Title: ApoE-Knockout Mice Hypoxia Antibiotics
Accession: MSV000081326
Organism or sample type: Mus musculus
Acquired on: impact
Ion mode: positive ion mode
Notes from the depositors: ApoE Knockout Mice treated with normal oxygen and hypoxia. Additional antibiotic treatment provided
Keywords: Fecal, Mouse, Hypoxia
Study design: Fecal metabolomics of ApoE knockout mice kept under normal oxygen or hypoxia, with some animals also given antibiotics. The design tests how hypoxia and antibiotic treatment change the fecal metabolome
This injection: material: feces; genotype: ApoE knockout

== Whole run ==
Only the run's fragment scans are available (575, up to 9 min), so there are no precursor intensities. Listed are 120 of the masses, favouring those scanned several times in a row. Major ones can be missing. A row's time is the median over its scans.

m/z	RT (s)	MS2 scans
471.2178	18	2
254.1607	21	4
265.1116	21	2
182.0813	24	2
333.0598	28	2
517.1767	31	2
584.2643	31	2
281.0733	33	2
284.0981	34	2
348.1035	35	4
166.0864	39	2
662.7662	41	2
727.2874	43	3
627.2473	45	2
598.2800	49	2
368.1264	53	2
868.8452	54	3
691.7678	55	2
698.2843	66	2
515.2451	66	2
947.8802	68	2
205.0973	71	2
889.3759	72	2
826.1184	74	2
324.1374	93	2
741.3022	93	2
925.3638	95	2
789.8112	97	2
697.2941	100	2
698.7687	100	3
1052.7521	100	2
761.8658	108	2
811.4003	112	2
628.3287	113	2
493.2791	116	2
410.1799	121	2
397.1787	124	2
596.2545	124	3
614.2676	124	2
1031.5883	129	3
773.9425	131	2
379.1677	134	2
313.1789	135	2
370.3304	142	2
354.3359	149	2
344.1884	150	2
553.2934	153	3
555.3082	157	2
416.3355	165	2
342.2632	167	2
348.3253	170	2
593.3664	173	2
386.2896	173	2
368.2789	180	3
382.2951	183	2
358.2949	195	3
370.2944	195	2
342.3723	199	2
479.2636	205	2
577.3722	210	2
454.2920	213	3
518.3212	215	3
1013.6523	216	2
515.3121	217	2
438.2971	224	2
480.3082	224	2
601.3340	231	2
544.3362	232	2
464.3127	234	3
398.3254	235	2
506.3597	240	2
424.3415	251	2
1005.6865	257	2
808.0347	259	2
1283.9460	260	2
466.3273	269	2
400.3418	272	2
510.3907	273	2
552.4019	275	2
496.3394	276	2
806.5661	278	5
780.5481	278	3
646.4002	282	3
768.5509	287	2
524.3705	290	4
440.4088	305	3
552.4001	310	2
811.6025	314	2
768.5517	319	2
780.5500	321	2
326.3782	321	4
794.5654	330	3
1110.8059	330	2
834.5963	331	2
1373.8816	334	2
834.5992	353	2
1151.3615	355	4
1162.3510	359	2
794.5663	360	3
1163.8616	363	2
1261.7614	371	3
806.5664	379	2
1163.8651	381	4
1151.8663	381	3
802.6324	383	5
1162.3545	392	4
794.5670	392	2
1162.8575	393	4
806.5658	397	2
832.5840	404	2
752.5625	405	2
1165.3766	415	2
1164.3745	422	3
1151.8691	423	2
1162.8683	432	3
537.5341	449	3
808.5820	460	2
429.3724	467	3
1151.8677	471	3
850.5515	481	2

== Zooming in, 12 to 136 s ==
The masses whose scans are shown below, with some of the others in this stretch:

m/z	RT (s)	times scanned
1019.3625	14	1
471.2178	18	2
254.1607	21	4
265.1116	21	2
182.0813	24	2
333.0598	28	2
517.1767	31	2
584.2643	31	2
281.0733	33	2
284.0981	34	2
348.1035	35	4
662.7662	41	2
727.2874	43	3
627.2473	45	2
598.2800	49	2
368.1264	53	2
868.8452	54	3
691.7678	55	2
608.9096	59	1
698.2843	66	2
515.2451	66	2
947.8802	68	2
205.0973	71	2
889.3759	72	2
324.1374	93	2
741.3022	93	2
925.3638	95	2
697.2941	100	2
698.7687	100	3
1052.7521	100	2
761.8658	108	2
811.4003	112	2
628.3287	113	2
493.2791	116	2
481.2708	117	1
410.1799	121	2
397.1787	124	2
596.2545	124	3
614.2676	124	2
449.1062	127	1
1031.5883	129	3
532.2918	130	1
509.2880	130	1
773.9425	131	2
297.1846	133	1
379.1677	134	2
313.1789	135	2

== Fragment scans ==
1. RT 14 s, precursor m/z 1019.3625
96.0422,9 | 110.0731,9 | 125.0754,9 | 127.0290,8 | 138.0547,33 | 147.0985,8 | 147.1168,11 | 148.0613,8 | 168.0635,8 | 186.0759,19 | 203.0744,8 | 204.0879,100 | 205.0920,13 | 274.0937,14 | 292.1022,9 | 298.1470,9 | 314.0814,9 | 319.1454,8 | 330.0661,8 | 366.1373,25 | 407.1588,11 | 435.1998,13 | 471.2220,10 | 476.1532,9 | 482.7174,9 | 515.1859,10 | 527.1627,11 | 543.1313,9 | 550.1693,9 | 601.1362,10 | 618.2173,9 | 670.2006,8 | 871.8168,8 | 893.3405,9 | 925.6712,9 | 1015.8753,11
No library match. Formula: undetermined. By mass alone: 147.1168 C11H15+, 138.0547 C7H8NO2+.

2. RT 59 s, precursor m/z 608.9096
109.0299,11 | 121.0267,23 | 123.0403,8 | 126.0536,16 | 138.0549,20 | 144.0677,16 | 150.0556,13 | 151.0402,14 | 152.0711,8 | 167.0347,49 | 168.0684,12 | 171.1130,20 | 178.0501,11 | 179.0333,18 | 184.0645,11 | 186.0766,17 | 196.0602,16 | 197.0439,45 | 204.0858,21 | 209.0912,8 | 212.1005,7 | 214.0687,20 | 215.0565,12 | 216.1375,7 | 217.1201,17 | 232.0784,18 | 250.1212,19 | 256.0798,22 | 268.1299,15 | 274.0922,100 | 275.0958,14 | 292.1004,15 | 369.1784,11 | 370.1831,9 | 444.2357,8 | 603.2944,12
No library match. Formula: undetermined. By mass alone: 152.0711 C8H10NO2+, 138.0549 C7H8NO2+.

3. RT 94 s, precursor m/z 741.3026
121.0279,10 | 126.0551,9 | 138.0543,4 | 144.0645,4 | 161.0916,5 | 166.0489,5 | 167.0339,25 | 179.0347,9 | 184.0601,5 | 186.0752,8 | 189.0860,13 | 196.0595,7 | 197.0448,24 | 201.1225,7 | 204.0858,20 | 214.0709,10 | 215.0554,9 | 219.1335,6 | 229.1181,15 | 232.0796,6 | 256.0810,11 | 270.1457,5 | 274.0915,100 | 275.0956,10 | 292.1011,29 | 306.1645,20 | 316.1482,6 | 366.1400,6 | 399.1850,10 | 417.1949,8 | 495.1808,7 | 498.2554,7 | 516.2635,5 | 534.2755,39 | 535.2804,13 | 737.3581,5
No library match. Ranked ion formulas (unconfirmed): C29H49N4O18+ 0.17. By mass alone: 161.0916 C6H13N2O3+, 126.0551 C6H8NO2+.

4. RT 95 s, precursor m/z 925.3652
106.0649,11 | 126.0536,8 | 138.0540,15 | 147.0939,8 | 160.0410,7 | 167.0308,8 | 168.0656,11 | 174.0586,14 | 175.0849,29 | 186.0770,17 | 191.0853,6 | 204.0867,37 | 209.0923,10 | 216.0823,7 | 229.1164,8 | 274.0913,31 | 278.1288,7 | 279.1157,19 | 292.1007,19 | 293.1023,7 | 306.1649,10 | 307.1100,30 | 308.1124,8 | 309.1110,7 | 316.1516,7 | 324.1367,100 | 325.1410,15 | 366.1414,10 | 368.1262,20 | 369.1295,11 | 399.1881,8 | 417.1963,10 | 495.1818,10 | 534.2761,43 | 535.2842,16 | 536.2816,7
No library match. Formula: undetermined. By mass alone: 168.0656 C8H10NO3+, 106.0649 C7H8N+.

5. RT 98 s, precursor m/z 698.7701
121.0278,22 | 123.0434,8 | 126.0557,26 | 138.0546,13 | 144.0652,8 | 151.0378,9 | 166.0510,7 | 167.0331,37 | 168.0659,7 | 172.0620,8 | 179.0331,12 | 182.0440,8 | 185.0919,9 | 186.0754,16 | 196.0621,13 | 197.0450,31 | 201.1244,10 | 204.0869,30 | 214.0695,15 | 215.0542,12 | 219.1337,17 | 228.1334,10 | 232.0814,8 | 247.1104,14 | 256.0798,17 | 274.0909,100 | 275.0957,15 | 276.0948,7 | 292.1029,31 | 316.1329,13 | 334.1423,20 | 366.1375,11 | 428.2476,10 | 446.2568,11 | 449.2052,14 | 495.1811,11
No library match. Formula: undetermined. By mass alone: 168.0659 C8H10NO3+, 144.0652 C6H10NO3+.

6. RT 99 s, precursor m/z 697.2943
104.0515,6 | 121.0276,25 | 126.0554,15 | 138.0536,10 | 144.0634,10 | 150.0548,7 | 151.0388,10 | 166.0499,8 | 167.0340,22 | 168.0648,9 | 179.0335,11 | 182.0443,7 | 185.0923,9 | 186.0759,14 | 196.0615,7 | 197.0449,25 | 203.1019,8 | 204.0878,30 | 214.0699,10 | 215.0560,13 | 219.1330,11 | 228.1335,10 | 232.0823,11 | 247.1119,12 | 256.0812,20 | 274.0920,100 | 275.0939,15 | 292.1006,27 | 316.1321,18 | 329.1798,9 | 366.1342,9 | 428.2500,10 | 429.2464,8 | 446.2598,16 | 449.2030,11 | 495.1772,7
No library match. Formula: undetermined. By mass alone: 126.0554 C6H8NO2+.

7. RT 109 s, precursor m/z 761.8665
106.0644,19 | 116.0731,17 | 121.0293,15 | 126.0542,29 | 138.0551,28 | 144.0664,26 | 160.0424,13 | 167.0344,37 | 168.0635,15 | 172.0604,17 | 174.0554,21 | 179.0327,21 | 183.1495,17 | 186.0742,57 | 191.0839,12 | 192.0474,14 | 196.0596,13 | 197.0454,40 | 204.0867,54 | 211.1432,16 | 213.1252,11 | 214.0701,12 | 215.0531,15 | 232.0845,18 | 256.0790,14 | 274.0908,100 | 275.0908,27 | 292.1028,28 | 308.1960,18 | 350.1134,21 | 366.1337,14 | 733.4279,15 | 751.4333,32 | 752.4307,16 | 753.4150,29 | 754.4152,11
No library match. Formula: undetermined. By mass alone: 138.0551 C7H8NO2+, 106.0644 C7H8N+.

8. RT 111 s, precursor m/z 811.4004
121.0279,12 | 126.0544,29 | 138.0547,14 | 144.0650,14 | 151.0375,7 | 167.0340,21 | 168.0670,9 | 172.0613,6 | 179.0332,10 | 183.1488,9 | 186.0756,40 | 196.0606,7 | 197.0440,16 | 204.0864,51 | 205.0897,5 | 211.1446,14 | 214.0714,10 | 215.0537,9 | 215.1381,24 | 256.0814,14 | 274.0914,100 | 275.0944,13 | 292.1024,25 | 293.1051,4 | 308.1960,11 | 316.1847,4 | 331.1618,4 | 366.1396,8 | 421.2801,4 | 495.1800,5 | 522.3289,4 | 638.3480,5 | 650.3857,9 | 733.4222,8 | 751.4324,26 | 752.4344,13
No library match. Formula: undetermined. By mass alone: 144.0650 C6H10NO3+, 138.0547 C7H8NO2+.

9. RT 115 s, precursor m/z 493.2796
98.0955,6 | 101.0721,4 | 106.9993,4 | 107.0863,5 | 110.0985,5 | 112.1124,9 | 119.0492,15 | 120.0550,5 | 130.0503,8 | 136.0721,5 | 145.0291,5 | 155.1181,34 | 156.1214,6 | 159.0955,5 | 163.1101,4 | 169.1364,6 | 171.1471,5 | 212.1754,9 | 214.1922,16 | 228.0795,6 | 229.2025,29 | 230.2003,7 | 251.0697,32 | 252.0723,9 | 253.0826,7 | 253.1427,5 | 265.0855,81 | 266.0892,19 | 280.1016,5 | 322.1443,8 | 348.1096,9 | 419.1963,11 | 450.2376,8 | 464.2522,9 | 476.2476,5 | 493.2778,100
Assigned ions: 265.0855 C17H13O3+, 251.0697 C16H11O3+, 155.1181 C8H15N2O+. [M+H]+ of C28H36N4O4; a weak lead is O=C1C2c3cc(ccc3OC2c2ccc(O)cc2)C2CC(O)=NCCCN1CCCCNCCCN2 or something close to it. (p = 0.51).
Ranked candidates for C28H36N4O4 [M+H]+:
35% O=C1C2c3cc(ccc3OC2c2ccc(O)cc2)C2CC(O)=NCCCN1CCCCNCCCN2
12% O=C1CC2NCCCNCCCCN(CCCN1)C(=O)C=Cc1ccc(O)c(c1)Oc1ccc2cc1
11% O=C1CC2NCCCNCCCCN(CCCN1)C(=O)C1c3c(cccc32)OC1c1ccc(O)cc1
6% O=C1CC2NCCCCNCCCN(CCCN1)C(=O)C1c3cc2ccc3OC1c1ccc(O)cc1
36% other

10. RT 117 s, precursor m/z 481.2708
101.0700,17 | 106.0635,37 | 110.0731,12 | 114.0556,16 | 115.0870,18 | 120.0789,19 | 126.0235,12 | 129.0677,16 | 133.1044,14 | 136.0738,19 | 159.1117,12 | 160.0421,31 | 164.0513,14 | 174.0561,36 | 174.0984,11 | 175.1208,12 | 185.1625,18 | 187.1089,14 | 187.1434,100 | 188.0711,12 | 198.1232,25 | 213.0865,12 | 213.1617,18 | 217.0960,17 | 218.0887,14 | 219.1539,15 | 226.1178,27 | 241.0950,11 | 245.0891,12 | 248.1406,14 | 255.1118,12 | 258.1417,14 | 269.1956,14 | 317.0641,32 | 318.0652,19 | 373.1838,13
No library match. Formula: undetermined. By mass alone: 115.0870 C5H11N2O+, 114.0556 C5H8NO2+, 101.0700 C4H9N2O+.

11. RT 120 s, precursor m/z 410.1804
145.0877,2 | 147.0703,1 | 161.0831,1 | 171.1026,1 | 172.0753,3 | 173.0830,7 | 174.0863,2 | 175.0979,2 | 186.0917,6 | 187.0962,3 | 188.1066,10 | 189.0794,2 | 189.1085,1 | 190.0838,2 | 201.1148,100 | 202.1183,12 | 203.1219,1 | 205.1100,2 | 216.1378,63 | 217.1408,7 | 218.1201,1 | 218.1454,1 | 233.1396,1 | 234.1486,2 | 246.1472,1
Best ion formula, uncertain: C20H28NO8+. A better scan would help confirm this. (p = 0.71)

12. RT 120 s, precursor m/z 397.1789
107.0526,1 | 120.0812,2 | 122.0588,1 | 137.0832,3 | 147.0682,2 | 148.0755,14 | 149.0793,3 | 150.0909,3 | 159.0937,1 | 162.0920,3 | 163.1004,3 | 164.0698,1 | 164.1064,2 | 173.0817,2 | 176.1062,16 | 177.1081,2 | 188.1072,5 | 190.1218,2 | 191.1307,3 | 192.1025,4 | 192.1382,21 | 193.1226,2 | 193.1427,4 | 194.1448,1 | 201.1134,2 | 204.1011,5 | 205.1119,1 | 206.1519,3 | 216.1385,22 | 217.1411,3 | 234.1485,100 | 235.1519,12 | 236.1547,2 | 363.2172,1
Assigned product ions: 234.1485 C14H20NO2+, 216.1385 C14H18NO+, 192.1382 C12H18NO+. Best ion formula, uncertain: C19H29N2O5S+. (p = 0.56)

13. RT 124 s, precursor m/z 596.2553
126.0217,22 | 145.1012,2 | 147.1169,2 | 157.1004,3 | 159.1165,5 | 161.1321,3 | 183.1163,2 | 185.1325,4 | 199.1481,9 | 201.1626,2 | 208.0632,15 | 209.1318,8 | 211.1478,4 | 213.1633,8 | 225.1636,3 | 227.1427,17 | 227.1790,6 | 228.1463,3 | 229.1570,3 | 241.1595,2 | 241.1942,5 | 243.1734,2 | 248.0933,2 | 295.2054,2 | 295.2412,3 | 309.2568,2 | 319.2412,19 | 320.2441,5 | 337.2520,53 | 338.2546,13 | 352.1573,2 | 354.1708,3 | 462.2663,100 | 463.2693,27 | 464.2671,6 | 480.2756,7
[M+H]+ of C26H45NO10S2; a weak lead is 3-Sulfocholyltaurine, CC(CCC(=O)NCCS(=O)(=O)O)C1CCC2C3C(O)CC4CC(OS(=O)(=O)O)CCC4(C)C3CC(O)C12C or something close to it. (p = 0.53).
Ranked candidates for C26H45NO10S2 [M+H]+:
40% 3-Sulfocholyltaurine, CC(CCC(=O)NCCS(=O)(=O)O)C1CCC2C3C(O)CC4CC(OS(=O)(=O)O)CCC4(C)C3CC(O)C12C
13% CC(CCC(=O)NCCS(=O)(=O)O)C1CCC2C3C(OS(=O)(=O)O)CC4CC(O)CCC4(C)C3CC(O)C12C
6% CC(CCC(=O)NCCS(=O)(=O)O)C1CCC2C3C(OS(=O)(=O)O)C(O)C4CC(O)CCC4(C)C3CCC12C
41% other

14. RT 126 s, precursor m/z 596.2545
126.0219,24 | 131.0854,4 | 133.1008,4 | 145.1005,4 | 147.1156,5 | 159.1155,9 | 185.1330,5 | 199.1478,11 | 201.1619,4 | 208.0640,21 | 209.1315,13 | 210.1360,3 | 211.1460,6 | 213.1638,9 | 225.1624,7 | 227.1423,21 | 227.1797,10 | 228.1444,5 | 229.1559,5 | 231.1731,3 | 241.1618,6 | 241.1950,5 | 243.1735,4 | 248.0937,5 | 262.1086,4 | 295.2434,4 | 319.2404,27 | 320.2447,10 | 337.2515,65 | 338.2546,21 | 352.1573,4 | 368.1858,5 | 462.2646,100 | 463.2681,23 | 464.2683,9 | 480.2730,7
Assigned product ions: 337.2515 C24H33O+, 319.2404 C24H31+, 208.0640 C7H14NO4S+, 126.0219 C2H8NO3S+. [M+H]+ of C26H45NO10S2; a weak lead is 3-Sulfocholyltaurine, CC(CCC(=O)NCCS(=O)(=O)O)C1CCC2C3C(O)CC4CC(OS(=O)(=O)O)CCC4(C)C3CC(O)C12C or something close to it. (p = 0.53). Likely class: Steroids and steroid derivatives.
Ranked candidates for C26H45NO10S2 [M+H]+:
40% 3-Sulfocholyltaurine, CC(CCC(=O)NCCS(=O)(=O)O)C1CCC2C3C(O)CC4CC(OS(=O)(=O)O)CCC4(C)C3CC(O)C12C
13% CC(CCC(=O)NCCS(=O)(=O)O)C1CCC2C3C(OS(=O)(=O)O)CC4CC(O)CCC4(C)C3CC(O)C12C
6% CC(CCC(=O)NCCS(=O)(=O)O)C1CCC2C3C(OS(=O)(=O)O)C(O)C4CC(O)CCC4(C)C3CCC12C
41% other

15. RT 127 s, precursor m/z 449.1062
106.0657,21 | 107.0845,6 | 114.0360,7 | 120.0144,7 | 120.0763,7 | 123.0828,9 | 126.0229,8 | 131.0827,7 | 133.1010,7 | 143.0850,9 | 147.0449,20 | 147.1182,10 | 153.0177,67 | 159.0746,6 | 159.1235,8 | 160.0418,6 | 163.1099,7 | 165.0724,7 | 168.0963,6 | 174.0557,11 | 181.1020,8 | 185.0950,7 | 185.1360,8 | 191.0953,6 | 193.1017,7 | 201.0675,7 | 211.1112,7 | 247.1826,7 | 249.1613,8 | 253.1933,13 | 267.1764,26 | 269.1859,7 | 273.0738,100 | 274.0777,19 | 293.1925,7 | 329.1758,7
Peaks explained: 211.1112 C15H15O+, 193.1017 C15H13+, 185.0950 C13H13O+, 153.0177 C7H5O4+, 143.0850 C11H11+, 133.1010 C10H13+. Ion formula C21H21O11+; adduct and structure open.

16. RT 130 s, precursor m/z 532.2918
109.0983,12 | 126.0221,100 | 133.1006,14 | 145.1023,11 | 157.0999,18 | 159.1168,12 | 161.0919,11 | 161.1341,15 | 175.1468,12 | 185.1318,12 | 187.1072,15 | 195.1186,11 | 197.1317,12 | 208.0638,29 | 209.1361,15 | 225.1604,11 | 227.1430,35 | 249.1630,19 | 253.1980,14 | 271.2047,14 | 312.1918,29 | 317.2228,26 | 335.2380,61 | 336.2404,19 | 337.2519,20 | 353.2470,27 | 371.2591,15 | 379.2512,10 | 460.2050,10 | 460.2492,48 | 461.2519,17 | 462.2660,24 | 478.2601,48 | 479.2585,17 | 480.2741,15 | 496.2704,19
Fragment formulas: 478.2601 C26H40NO5S+, 460.2492 C26H38NO4S+, 335.2380 C24H31O+, 126.0221 C2H8NO3S+. Likely formula C26H45NO8S ([M+H]+, ion C26H46NO8S+). (p = 0.92).
Ranked candidates for C26H45NO8S [M+H]+:
5% CC(CCC(=O)NCCS(=O)(=O)O)C1CCC2C3C(O)CC4C(O)C(O)CCC4(C)C3CC(O)C12C
4% CC(CCC(=O)NCCS(=O)(=O)O)C1CCC2C3C(O)C(O)C4CC(O)CCC4(C)C3CC(O)C12C (in silico)
4% CC(CCC(=O)NCCS(=O)(=O)O)C1CCC2(O)C3C(O)CC4CC(O)CC(O)C4(C)C3CCC12C
87% other

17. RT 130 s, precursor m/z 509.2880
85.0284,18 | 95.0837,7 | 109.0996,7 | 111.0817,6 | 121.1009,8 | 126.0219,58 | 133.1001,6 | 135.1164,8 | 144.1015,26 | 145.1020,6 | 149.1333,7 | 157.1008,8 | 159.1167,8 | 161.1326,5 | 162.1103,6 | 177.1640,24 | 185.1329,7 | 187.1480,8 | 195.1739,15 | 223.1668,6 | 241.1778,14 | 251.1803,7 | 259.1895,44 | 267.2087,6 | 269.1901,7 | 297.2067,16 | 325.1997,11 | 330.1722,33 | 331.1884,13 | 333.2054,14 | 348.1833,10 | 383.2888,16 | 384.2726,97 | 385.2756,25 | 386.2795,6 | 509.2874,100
Assigned product ions: 384.2726 C21H38NO5+, 330.1722 C16H28NO4S+, 259.1895 C14H27O4+, 126.0219 C2H8NO3S+. Likely formula C23H44N2O8S ([M+H]+, ion C23H45N2O8S+). (p = 0.93). Likely class: Fatty Acyls.
Ranked candidates for C23H44N2O8S [M+H]+:
22% C[N+](C)(C)CC(CC(=O)[O-])OC(=O)CCCCCCCCCCCCC(=O)NCCS(=O)(=O)O (in silico)
78% other

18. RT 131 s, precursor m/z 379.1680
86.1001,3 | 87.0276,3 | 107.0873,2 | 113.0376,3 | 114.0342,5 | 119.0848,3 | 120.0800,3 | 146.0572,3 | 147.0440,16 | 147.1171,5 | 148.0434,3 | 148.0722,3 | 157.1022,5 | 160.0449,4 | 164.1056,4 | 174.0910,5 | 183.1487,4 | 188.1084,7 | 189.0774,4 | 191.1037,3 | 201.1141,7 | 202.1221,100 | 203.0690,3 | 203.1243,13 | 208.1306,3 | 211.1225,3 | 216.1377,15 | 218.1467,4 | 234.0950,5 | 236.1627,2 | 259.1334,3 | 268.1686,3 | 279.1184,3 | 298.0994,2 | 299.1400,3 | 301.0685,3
Fragments: 216.1377 C14H18NO+, 202.1221 C13H16NO+, 174.0910 C11H12NO+, 147.0440 C9H7O2+. Best ion formula, uncertain: C19H27N2O4S+. (p = 0.55)

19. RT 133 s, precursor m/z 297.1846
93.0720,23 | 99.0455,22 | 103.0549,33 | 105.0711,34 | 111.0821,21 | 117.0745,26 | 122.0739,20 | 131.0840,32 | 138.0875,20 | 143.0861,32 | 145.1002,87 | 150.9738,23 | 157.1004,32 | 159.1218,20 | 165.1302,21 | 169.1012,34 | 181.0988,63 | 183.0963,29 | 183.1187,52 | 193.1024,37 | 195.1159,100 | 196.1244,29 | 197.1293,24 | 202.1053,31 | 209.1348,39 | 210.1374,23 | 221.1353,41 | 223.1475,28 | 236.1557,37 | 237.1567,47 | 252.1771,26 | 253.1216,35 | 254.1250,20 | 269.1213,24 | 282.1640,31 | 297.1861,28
Fragment formulas: 195.1159 C15H15+, 145.1002 C11H13+. Ion formula C20H25O2+; adduct and structure open.

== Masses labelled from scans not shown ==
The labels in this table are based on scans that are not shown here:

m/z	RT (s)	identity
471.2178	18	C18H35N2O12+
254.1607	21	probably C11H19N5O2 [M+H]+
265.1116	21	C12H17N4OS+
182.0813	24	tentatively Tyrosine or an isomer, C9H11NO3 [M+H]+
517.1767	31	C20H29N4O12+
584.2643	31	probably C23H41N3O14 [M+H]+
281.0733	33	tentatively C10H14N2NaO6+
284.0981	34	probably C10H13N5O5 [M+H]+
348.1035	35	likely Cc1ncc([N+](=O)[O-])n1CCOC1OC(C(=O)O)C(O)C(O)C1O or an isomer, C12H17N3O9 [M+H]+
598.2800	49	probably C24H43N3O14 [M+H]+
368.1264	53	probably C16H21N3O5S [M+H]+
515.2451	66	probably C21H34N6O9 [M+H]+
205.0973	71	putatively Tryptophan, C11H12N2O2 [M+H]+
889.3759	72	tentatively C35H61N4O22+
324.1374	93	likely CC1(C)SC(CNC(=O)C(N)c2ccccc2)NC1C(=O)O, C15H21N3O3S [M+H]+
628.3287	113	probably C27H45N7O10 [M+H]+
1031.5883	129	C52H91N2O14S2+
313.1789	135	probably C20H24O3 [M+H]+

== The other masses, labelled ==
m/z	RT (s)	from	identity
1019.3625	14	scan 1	unlabelled
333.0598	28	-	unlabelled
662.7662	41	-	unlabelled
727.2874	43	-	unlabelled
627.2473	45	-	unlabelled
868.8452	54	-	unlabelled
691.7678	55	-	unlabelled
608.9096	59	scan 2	unlabelled
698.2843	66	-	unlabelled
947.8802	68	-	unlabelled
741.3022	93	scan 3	unlabelled
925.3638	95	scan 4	unlabelled
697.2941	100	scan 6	unlabelled
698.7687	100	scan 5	unlabelled
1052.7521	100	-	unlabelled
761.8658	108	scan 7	unlabelled
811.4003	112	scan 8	unlabelled
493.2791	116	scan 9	tentatively O=C1C2c3cc(ccc3OC2c2ccc(O)cc2)C2CC(O)=NCCCN1CCCCNCCCN2 or an isomer, C28H36N4O4 [M+H]+
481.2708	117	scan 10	unlabelled
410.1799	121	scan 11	tentatively C20H28NO8+
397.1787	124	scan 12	tentatively C19H29N2O5S+
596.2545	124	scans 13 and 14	tentatively 3-Sulfocholyltaurine or an isomer, C26H45NO10S2 [M+H]+
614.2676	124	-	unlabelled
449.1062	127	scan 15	probably C21H21O11+
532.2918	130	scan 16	probably C26H45NO8S [M+H]+
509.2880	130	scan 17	probably C23H44N2O8S [M+H]+
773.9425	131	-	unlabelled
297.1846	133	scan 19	probably C20H25O2+
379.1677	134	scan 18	tentatively C19H27N2O4S+